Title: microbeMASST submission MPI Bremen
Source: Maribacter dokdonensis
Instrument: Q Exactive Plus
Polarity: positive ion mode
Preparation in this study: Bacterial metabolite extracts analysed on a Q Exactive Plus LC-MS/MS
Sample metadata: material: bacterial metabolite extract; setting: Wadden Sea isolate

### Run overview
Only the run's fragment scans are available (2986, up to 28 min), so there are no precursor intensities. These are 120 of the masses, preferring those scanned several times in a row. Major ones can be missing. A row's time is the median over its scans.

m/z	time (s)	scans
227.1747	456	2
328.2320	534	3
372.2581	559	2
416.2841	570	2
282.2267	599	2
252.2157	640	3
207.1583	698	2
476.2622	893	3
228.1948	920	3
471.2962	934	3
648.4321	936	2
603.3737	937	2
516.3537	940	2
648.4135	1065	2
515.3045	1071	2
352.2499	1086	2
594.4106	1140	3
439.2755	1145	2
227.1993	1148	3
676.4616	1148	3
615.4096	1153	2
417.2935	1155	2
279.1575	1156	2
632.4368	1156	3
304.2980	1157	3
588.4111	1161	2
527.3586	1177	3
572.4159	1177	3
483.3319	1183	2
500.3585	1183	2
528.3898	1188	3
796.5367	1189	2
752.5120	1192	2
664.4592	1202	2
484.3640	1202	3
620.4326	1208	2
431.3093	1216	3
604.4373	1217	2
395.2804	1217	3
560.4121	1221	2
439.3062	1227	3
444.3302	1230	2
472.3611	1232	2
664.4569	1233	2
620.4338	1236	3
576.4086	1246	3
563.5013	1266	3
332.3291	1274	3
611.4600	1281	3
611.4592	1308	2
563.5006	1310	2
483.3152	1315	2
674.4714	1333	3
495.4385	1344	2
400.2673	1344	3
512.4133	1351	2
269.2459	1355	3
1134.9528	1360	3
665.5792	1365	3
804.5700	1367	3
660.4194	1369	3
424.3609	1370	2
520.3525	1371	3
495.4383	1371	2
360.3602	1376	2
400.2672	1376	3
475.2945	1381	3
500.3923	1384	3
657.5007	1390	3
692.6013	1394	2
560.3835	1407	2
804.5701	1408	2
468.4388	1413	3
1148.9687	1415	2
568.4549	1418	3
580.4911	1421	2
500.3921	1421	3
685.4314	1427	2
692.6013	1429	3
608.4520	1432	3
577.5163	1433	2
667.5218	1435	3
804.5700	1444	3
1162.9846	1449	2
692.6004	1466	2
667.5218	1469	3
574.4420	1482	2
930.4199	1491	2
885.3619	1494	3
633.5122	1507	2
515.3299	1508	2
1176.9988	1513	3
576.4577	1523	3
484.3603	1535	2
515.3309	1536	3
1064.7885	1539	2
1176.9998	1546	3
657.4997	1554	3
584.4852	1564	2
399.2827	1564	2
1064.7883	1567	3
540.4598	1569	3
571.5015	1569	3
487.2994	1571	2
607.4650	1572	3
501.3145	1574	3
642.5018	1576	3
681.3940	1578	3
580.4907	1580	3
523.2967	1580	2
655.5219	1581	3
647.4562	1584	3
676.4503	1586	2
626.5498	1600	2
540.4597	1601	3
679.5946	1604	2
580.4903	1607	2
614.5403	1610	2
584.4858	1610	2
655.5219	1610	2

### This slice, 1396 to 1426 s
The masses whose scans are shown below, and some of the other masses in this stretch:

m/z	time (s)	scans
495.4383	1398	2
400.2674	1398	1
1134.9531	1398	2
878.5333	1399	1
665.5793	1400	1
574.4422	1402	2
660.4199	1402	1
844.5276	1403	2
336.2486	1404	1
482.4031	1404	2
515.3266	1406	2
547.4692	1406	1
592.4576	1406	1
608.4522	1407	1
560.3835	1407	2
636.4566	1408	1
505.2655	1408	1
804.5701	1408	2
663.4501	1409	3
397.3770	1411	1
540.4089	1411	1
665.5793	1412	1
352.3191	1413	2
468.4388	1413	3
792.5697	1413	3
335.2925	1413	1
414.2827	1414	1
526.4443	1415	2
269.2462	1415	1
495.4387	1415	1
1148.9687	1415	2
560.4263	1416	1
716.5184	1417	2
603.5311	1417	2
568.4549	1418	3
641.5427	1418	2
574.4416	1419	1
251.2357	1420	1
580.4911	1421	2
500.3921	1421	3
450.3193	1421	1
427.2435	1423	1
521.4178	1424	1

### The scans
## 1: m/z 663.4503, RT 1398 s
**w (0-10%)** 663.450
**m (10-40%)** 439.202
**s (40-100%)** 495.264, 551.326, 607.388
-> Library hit: Tris(2,4-di-tert-butylphenyl)phosphate; C42H63O4P; [M+H]+; CC(C)(C)c1ccc(OP(=O)(Oc2ccc(C(C)(C)C)cc2C(C)(C)C)Oc2ccc(C(C)(C)C)cc2C(C)(C)C)c(C(C)(C)C)c1. (Organic phosphoric acids and derivatives).
Annotated peaks: 663.450: C42H64O4P+ precursor; 607.388: C38H56O4P+ (loss of C4H8); 551.326: C34H48O4P+; 495.264: C30H40O4P+; 439.202: C26H32O4P+

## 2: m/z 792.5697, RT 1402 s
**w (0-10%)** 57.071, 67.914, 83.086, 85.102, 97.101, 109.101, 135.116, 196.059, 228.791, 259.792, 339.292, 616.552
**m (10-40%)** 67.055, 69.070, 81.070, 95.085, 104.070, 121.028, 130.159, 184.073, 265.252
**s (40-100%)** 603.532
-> The ion is C42H83NO10P+. Estimated probability 0.98. Likely class: Glycerophospholipids.
Annotated peaks: 616.552: C36H74NO6+; 603.532: C39H71O4+; 265.252: C18H33O+; 196.059: C9H10NO4+; 184.073: C5H15NO4P+; 135.116: C10H15+; 121.028: C7H5O2+; 109.101: C8H13+; 97.101: C7H13+; 95.085: C7H11+; 85.102: C6H13+; 83.086: C6H11+; 81.070: C6H9+; 69.070: C5H9+; 67.055: C5H7+; 57.071: C4H9+

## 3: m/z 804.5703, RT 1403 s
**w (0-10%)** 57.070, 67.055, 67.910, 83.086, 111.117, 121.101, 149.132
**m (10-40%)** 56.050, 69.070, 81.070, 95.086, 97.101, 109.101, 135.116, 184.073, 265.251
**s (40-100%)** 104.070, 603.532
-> Likely formula C43H82NO10P ([M+H]+, ion C43H83NO10P+). Estimated probability 0.92. Likely class: Glycerophospholipids.
Annotated peaks: 603.532: C39H71O4+; 265.251: C18H33O+; 184.073: C5H15NO4P+; 135.116: C10H15+; 121.101: C9H13+; 109.101: C8H13+; 104.070: C4H10NO2+; 97.101: C7H13+; 95.086: C7H11+; 83.086: C6H11+; 81.070: C6H9+; 69.070: C5H9+; 67.055: C5H7+; 57.070: C4H9+; 56.050: C3H6N+

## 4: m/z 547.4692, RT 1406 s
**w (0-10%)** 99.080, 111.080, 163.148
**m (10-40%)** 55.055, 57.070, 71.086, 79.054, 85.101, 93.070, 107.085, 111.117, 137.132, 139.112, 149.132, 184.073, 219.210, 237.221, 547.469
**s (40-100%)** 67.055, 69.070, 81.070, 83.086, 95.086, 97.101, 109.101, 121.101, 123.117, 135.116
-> Likely formula C35H64O5 ([M+H-H2O]+, ion C35H63O4+). Estimated probability 0.95. Likely class: Glycerolipids.
Annotated peaks: 547.469: C35H63O4+ precursor; 237.221: C16H29O+; 219.210: C16H27+; 163.148: C12H19+; 149.132: C11H17+; 139.112: C9H15O+; 137.132: C10H17+; 135.116: C10H15+; 123.117: C9H15+; 121.101: C9H13+; 111.117: C8H15+; 111.080: C7H11O+; 109.101: C8H13+; 107.085: C8H11+; 99.080: C6H11O+; 97.101: C7H13+; 95.086: C7H11+; 93.070: C7H9+; 85.101: C6H13+; 83.086: C6H11+; 81.070: C6H9+; 79.054: C6H7+; 71.086: C5H11+; 69.070: C5H9+; 67.055: C5H7+; 57.070: C4H9+; 55.055: C4H7+

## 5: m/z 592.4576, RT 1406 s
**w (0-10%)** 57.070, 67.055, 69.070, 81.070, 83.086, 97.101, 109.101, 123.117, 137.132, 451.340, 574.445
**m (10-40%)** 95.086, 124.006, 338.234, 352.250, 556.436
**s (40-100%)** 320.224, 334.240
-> Likely formula C32H65NO6S ([M+H]+, ion C32H66NO6S+). Estimated probability 0.94. Likely class: Fatty Acyls.
Annotated peaks: 352.250: C17H38NO4S+; 338.234: C16H36NO4S+; 334.240: C17H36NO3S+; 320.224: C16H34NO3S+; 124.006: C2H6NO3S+; 123.117: C9H15+; 109.101: C8H13+; 97.101: C7H13+; 95.086: C7H11+; 83.086: C6H11+; 81.070: C6H9+; 69.070: C5H9+; 67.055: C5H7+; 57.070: C4H9+
Ranked candidates for C32H65NO6S [M+H]+: 0.23 CC(C)CCCCCCCCCCCC(O)C(CS(=O)(=O)O)NC(=O)C(O)CCCCCCCCCCC(C)C; 0.03 CCCCCCCCCCCCCCC(O)C(CS(=O)(=O)O)NC(=O)C(O)CCCCCCCCCCCCC; 0.74 none of these

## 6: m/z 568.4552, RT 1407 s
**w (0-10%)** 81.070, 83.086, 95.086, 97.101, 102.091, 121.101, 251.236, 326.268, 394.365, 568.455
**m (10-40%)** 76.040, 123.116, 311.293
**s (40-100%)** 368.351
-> Likely formula C33H61NO6 ([M+H]+, ion C33H62NO6+). Estimated probability 0.93. Likely class: Fatty Acyls.
Annotated peaks: 568.455: C33H62NO6+ precursor; 368.351: C23H46NO2+; 326.268: C19H36NO3+; 311.293: C20H39O2+; 123.116: C9H15+; 102.091: C5H12NO+; 95.086: C7H11+; 81.070: C6H9+; 76.040: C2H6NO2+
Ranked candidates for C33H61NO6 [M+H]+: 0.22 CCCCCCCCCCCCCCCCCC(=O)OCCN1C(C)(C)CC(OC(=O)CCC(=O)O)CC1(C)C (in silico); 0.78 none of these

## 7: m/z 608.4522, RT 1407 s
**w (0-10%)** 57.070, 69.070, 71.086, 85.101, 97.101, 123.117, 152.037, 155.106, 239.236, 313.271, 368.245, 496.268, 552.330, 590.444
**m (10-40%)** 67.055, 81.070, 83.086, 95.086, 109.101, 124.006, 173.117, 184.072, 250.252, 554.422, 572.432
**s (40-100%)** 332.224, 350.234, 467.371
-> Likely formula C32H65NO7S ([M+H]+, ion C32H66NO7S+). Estimated probability 0.90.
Annotated peaks: 590.444: C32H64NO6S+ (loss of H2O); 572.432: C32H62NO5S+ (loss of 2 H2O); 554.422: C32H60NO4S+ (loss of 3 H2O); 368.245: C17H38NO5S+; 350.234: C17H36NO4S+; 332.224: C17H34NO3S+; 250.252: C17H32N+; 239.236: C16H31O+; 173.117: C9H17O3+; 155.106: C9H15O2+; 152.037: C4H10NO3S+; 124.006: C2H6NO3S+; 123.117: C9H15+; 109.101: C8H13+; 97.101: C7H13+; 95.086: C7H11+; 85.101: C6H13+; 83.086: C6H11+; 81.070: C6H9+; 71.086: C5H11+; 69.070: C5H9+; 67.055: C5H7+; 57.070: C4H9+
Ranked candidates for C32H65NO7S [M+H]+: 0.21 RIF-1, CC(C)CCCCCCCCCCC(O)C(=O)NC(CS(=O)(=O)O)C(O)CC(O)CCCCCCCCCC(C)C; 0.79 none of these

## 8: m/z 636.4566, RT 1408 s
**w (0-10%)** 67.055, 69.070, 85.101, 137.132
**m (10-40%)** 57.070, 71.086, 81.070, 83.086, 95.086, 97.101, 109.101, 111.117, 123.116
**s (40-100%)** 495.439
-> Level 3: PE 28:0 | C33H66NO8P | [M+H]+.
Annotated peaks: 495.439: C31H59O4+; 137.132: C10H17+; 123.116: C9H15+; 111.117: C8H15+; 109.101: C8H13+; 97.101: C7H13+; 95.086: C7H11+; 85.101: C6H13+; 83.086: C6H11+; 81.070: C6H9+; 71.086: C5H11+; 69.070: C5H9+; 67.055: C5H7+; 57.070: C4H9+

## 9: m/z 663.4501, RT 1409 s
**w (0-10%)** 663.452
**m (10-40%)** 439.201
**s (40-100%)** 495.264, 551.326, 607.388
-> Level 2: Tris(2,4-di-tert-butylphenyl)phosphate | C42H63O4P | [M+H]+ | CC(C)(C)c1ccc(OP(=O)(Oc2ccc(C(C)(C)C)cc2C(C)(C)C)Oc2ccc(C(C)(C)C)cc2C(C)(C)C)c(C(C)(C)C)c1 Stereochemistry is not determined. Compound class: Organic acids and derivatives > Organic phosphoric acids and derivatives.
Annotated peaks: 663.452: C42H64O4P+ precursor; 607.388: C38H56O4P+ (loss of C4H8); 551.326: C34H48O4P+; 495.264: C30H40O4P+; 439.201: C26H32O4P+

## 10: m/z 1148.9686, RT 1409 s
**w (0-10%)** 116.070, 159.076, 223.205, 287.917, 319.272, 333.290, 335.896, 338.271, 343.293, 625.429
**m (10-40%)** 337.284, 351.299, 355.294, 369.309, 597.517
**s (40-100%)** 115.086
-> Likely formula C34H63NO5 ([2M+NH4]+, ion C68H130N3O10+). Estimated probability 0.82. Likely class: Carboxylic acids and derivatives. This ion alone may not settle the call.
Annotated peaks: 369.309: C21H41N2O3+; 355.294: C20H39N2O3+; 351.299: C21H39N2O2+; 337.284: C20H37N2O2+; 333.290: C21H37N2O+; 159.076: C6H11N2O3+; 116.070: C5H10NO2+; 115.086: C5H11N2O+

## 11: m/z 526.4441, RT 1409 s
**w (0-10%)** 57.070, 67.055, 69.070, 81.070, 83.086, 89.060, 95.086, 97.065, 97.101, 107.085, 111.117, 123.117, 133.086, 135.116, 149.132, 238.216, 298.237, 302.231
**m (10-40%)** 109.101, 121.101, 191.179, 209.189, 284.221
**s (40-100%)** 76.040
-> The ion is C31H60NO5+. Estimated probability 1.00. Likely class: Carboxylic acids and derivatives.
Annotated peaks: 302.231: C16H32NO4+; 284.221: C16H30NO3+; 238.216: C15H28NO+; 209.189: C14H25O+; 191.179: C14H23+; 135.116: C10H15+; 123.117: C9H15+; 121.101: C9H13+; 111.117: C8H15+; 109.101: C8H13+; 97.101: C7H13+; 95.086: C7H11+; 83.086: C6H11+; 81.070: C6H9+; 76.040: C2H6NO2+; 69.070: C5H9+; 57.070: C4H9+

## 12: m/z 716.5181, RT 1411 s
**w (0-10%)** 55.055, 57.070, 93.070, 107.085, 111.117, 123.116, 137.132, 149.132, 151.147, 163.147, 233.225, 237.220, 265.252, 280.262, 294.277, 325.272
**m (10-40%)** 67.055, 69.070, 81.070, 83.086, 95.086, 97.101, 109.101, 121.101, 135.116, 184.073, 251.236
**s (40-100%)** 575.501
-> The ion is C39H75NO8P+. Estimated probability 1.00. Likely class: Glycerophospholipids.
Annotated peaks: 575.501: C37H67O4+; 265.252: C18H33O+; 251.236: C17H31O+; 237.220: C16H29O+; 184.073: C5H15NO4P+; 151.147: C11H19+; 149.132: C11H17+; 137.132: C10H17+; 135.116: C10H15+; 123.116: C9H15+; 121.101: C9H13+; 111.117: C8H15+; 109.101: C8H13+; 107.085: C8H11+; 97.101: C7H13+; 95.086: C7H11+; 93.070: C7H9+; 83.086: C6H11+; 81.070: C6H9+; 69.070: C5H9+; 67.055: C5H7+; 57.070: C4H9+; 55.055: C4H7+

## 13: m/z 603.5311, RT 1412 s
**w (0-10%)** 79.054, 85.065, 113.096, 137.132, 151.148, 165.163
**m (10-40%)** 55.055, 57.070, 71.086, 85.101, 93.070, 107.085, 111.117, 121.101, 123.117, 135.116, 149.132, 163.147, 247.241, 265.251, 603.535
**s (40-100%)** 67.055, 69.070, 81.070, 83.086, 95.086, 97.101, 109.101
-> The ion is C39H71O4+. Estimated probability 1.00. Likely class: Glycerolipids.
Annotated peaks: 603.535: C39H71O4+ precursor; 247.241: C18H31+; 165.163: C12H21+; 163.147: C12H19+; 151.148: C11H19+; 149.132: C11H17+; 137.132: C10H17+; 135.116: C10H15+; 123.117: C9H15+; 121.101: C9H13+; 113.096: C7H13O+; 111.117: C8H15+; 109.101: C8H13+; 107.085: C8H11+; 97.101: C7H13+; 95.086: C7H11+; 93.070: C7H9+; 85.101: C6H13+; 85.065: C5H9O+; 83.086: C6H11+; 81.070: C6H9+; 79.054: C6H7+; 71.086: C5H11+; 69.070: C5H9+; 67.055: C5H7+; 57.070: C4H9+; 55.055: C4H7+

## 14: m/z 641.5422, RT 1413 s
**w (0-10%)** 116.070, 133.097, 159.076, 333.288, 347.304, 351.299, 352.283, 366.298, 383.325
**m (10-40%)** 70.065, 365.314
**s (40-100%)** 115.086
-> Likely formula C37H72N2O6 ([M+H]+, ion C37H73N2O6+). Estimated probability 0.92. Likely class: Carboxylic acids and derivatives.
Annotated peaks: 383.325: C22H43N2O3+; 366.298: C22H40NO3+; 365.314: C22H41N2O2+; 351.299: C21H39N2O2+; 347.304: C22H39N2O+; 159.076: C6H11N2O3+; 116.070: C5H10NO2+; 115.086: C5H11N2O+; 70.065: C4H8N+
Ranked candidates for C37H72N2O6 [M+H]+: 0.12 CC(C)CCCCCCCCCCCC(CC(=O)NC(CCCN)C(=O)O)OC(=O)CC(O)CCCCCCCCCC(C)C (in silico); 0.04 CC(C)CCCCCCCCCCCC(O)CC(=O)NC(CCCN)C(=O)OC(CCCCCCCCCC(C)C)CC(=O)O (in silico); 0.84 none of these

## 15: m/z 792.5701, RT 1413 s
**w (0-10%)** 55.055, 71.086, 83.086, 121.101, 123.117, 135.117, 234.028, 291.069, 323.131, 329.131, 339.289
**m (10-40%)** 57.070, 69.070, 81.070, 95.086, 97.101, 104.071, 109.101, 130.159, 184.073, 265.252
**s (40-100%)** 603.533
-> The ion is C42H83NO10P+. Estimated probability 0.98. Likely class: Glycerophospholipids.
Annotated peaks: 603.533: C39H71O4+; 339.289: C21H39O3+; 265.252: C18H33O+; 184.073: C5H15NO4P+; 135.117: C10H15+; 123.117: C9H15+; 121.101: C9H13+; 109.101: C8H13+; 97.101: C7H13+; 95.086: C7H11+; 83.086: C6H11+; 81.070: C6H9+; 71.086: C5H11+; 69.070: C5H9+; 57.070: C4H9+; 55.055: C4H7+

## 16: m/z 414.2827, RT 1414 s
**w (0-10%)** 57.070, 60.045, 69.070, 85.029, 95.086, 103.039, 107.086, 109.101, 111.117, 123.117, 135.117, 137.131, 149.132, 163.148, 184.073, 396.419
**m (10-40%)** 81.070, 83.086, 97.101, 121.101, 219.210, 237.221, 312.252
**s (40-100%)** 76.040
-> Likely formula C22H39NO6 ([M+H]+, ion C22H40NO6+). Estimated probability 0.96. Likely class: Carboxylic acids and derivatives.
Annotated peaks: 312.252: C18H34NO3+; 237.221: C16H29O+; 219.210: C16H27+; 163.148: C12H19+; 149.132: C11H17+; 137.131: C10H17+; 135.117: C10H15+; 123.117: C9H15+; 121.101: C9H13+; 111.117: C8H15+; 109.101: C8H13+; 97.101: C7H13+; 95.086: C7H11+; 83.086: C6H11+; 81.070: C6H9+; 76.040: C2H6NO2+; 57.070: C4H9+

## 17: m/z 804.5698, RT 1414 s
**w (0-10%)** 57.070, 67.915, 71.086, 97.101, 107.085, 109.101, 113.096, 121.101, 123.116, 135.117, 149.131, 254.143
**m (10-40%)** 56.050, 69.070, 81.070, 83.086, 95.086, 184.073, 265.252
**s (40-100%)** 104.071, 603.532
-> Likely formula C43H82NO10P ([M+H]+, ion C43H83NO10P+). Estimated probability 0.92. Likely class: Glycerophospholipids.
Annotated peaks: 603.532: C39H71O4+; 265.252: C18H33O+; 184.073: C5H15NO4P+; 135.117: C10H15+; 123.116: C9H15+; 121.101: C9H13+; 113.096: C7H13O+; 109.101: C8H13+; 104.071: C4H10NO2+; 97.101: C7H13+; 95.086: C7H11+; 83.086: C6H11+; 81.070: C6H9+; 69.070: C5H9+; 57.070: C4H9+; 56.050: C3H6N+

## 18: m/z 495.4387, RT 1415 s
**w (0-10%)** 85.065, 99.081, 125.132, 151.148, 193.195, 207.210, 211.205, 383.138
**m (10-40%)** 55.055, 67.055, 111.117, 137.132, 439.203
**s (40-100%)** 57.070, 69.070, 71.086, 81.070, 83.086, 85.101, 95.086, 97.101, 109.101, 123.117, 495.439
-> Likely formula C31H60O5 ([M+H-H2O]+, ion C31H59O4+). Estimated probability 1.00. Likely class: Glycerolipids.
Annotated peaks: 495.439: C31H59O4+ precursor; 151.148: C11H19+; 137.132: C10H17+; 125.132: C9H17+; 123.117: C9H15+; 111.117: C8H15+; 109.101: C8H13+; 97.101: C7H13+; 95.086: C7H11+; 85.101: C6H13+; 85.065: C5H9O+; 83.086: C6H11+; 81.070: C6H9+; 71.086: C5H11+; 69.070: C5H9+; 67.055: C5H7+; 57.070: C4H9+; 55.055: C4H7+

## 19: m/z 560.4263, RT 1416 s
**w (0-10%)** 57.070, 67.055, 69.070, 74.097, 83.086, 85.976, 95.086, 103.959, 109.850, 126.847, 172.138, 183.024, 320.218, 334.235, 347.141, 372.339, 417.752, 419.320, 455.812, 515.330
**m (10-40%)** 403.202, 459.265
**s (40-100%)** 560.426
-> Low-mass fragments fit 95.086 C7H11+, 57.070 C4H9+.

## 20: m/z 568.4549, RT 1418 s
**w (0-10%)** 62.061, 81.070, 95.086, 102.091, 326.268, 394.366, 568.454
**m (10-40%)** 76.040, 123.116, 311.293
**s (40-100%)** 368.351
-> Likely formula C33H61NO6 ([M+H]+, ion C33H62NO6+). Estimated probability 0.94. Likely class: Fatty Acyls.
Annotated peaks: 568.454: C33H62NO6+ precursor; 394.366: C25H48NO2+; 368.351: C23H46NO2+; 311.293: C20H39O2+; 123.116: C9H15+; 102.091: C5H12NO+; 81.070: C6H9+; 76.040: C2H6NO2+
Ranked candidates for C33H61NO6 [M+H]+: 0.22 CCCCCCCCCCCCCCCCCC(=O)OCCN1C(C)(C)CC(OC(=O)CCC(=O)O)CC1(C)C (in silico); 0.78 none of these

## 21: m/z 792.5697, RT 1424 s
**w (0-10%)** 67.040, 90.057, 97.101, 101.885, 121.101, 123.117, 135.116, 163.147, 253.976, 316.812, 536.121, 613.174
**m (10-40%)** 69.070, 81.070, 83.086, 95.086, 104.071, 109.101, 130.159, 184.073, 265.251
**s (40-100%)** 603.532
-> The ion is C42H83NO10P+. Estimated probability 0.98. Likely class: Glycerophospholipids.
Annotated peaks: 603.532: C39H71O4+; 265.251: C18H33O+; 184.073: C5H15NO4P+; 163.147: C12H19+; 135.116: C10H15+; 123.117: C9H15+; 121.101: C9H13+; 109.101: C8H13+; 97.101: C7H13+; 95.086: C7H11+; 83.086: C6H11+; 81.070: C6H9+; 69.070: C5H9+

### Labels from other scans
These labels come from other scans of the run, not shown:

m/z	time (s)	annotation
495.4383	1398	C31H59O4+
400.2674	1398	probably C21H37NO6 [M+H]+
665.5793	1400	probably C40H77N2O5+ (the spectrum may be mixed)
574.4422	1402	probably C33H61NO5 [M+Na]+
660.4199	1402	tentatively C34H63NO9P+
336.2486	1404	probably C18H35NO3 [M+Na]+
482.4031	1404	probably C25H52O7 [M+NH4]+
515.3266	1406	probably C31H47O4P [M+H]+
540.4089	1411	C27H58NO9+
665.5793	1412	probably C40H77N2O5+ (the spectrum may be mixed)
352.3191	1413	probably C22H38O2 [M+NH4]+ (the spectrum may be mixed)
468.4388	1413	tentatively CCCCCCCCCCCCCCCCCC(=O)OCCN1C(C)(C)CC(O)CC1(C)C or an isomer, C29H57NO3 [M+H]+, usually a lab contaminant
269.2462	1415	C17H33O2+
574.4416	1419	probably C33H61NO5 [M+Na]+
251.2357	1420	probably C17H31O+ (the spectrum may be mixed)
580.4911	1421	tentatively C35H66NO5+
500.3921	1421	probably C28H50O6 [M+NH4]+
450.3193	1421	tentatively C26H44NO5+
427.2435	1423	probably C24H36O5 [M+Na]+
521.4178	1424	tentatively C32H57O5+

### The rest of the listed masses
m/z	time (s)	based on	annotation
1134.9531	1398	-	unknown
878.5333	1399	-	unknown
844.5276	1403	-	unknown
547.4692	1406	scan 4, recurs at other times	probably C35H64O5 [M+H-H2O]+ (perhaps background, or a peak's tail)
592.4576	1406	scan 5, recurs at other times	probably C32H65NO6S [M+H]+ (perhaps background, or a peak's tail)
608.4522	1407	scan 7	probably C32H65NO7S [M+H]+
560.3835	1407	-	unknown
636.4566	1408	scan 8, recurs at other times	PE 28:0, C33H66NO8P [M+H]+ (perhaps background, or a peak's tail)
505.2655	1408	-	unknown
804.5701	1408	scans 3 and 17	probably C43H82NO10P [M+H]+
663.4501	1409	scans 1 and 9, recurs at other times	putatively Tris(2,4-di-tert-butylphenyl)phosphate, C42H63O4P [M+H]+, usually a lab contaminant (perhaps background, or a peak's tail)
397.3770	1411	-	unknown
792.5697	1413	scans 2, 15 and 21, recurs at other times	C42H83NO10P+ (perhaps background, or a peak's tail)
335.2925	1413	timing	probably [M+H]+ of the molecule that gives 352.3191 (C22H38O2)
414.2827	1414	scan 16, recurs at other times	probably C22H39NO6 [M+H]+ (perhaps background, or a peak's tail)
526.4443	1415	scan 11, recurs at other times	C31H60NO5+ (perhaps background, or a peak's tail)
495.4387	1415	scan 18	probably C31H60O5 [M+H-H2O]+
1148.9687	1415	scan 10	probably C34H63NO5 [2M+NH4]+
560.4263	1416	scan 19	unknown
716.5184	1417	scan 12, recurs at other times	C39H75NO8P+ (perhaps background, or a peak's tail)
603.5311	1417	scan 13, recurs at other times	C39H71O4+ (perhaps background, or a peak's tail)
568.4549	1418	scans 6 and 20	probably C33H61NO6 [M+H]+
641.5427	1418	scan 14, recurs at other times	probably C37H72N2O6 [M+H]+ (perhaps background, or a peak's tail)

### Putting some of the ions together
- At 1413 s, 2 masses probably come from one molecule, C22H38O2: 352.3191 [M+NH4]+ and 335.2925 [M+H]+.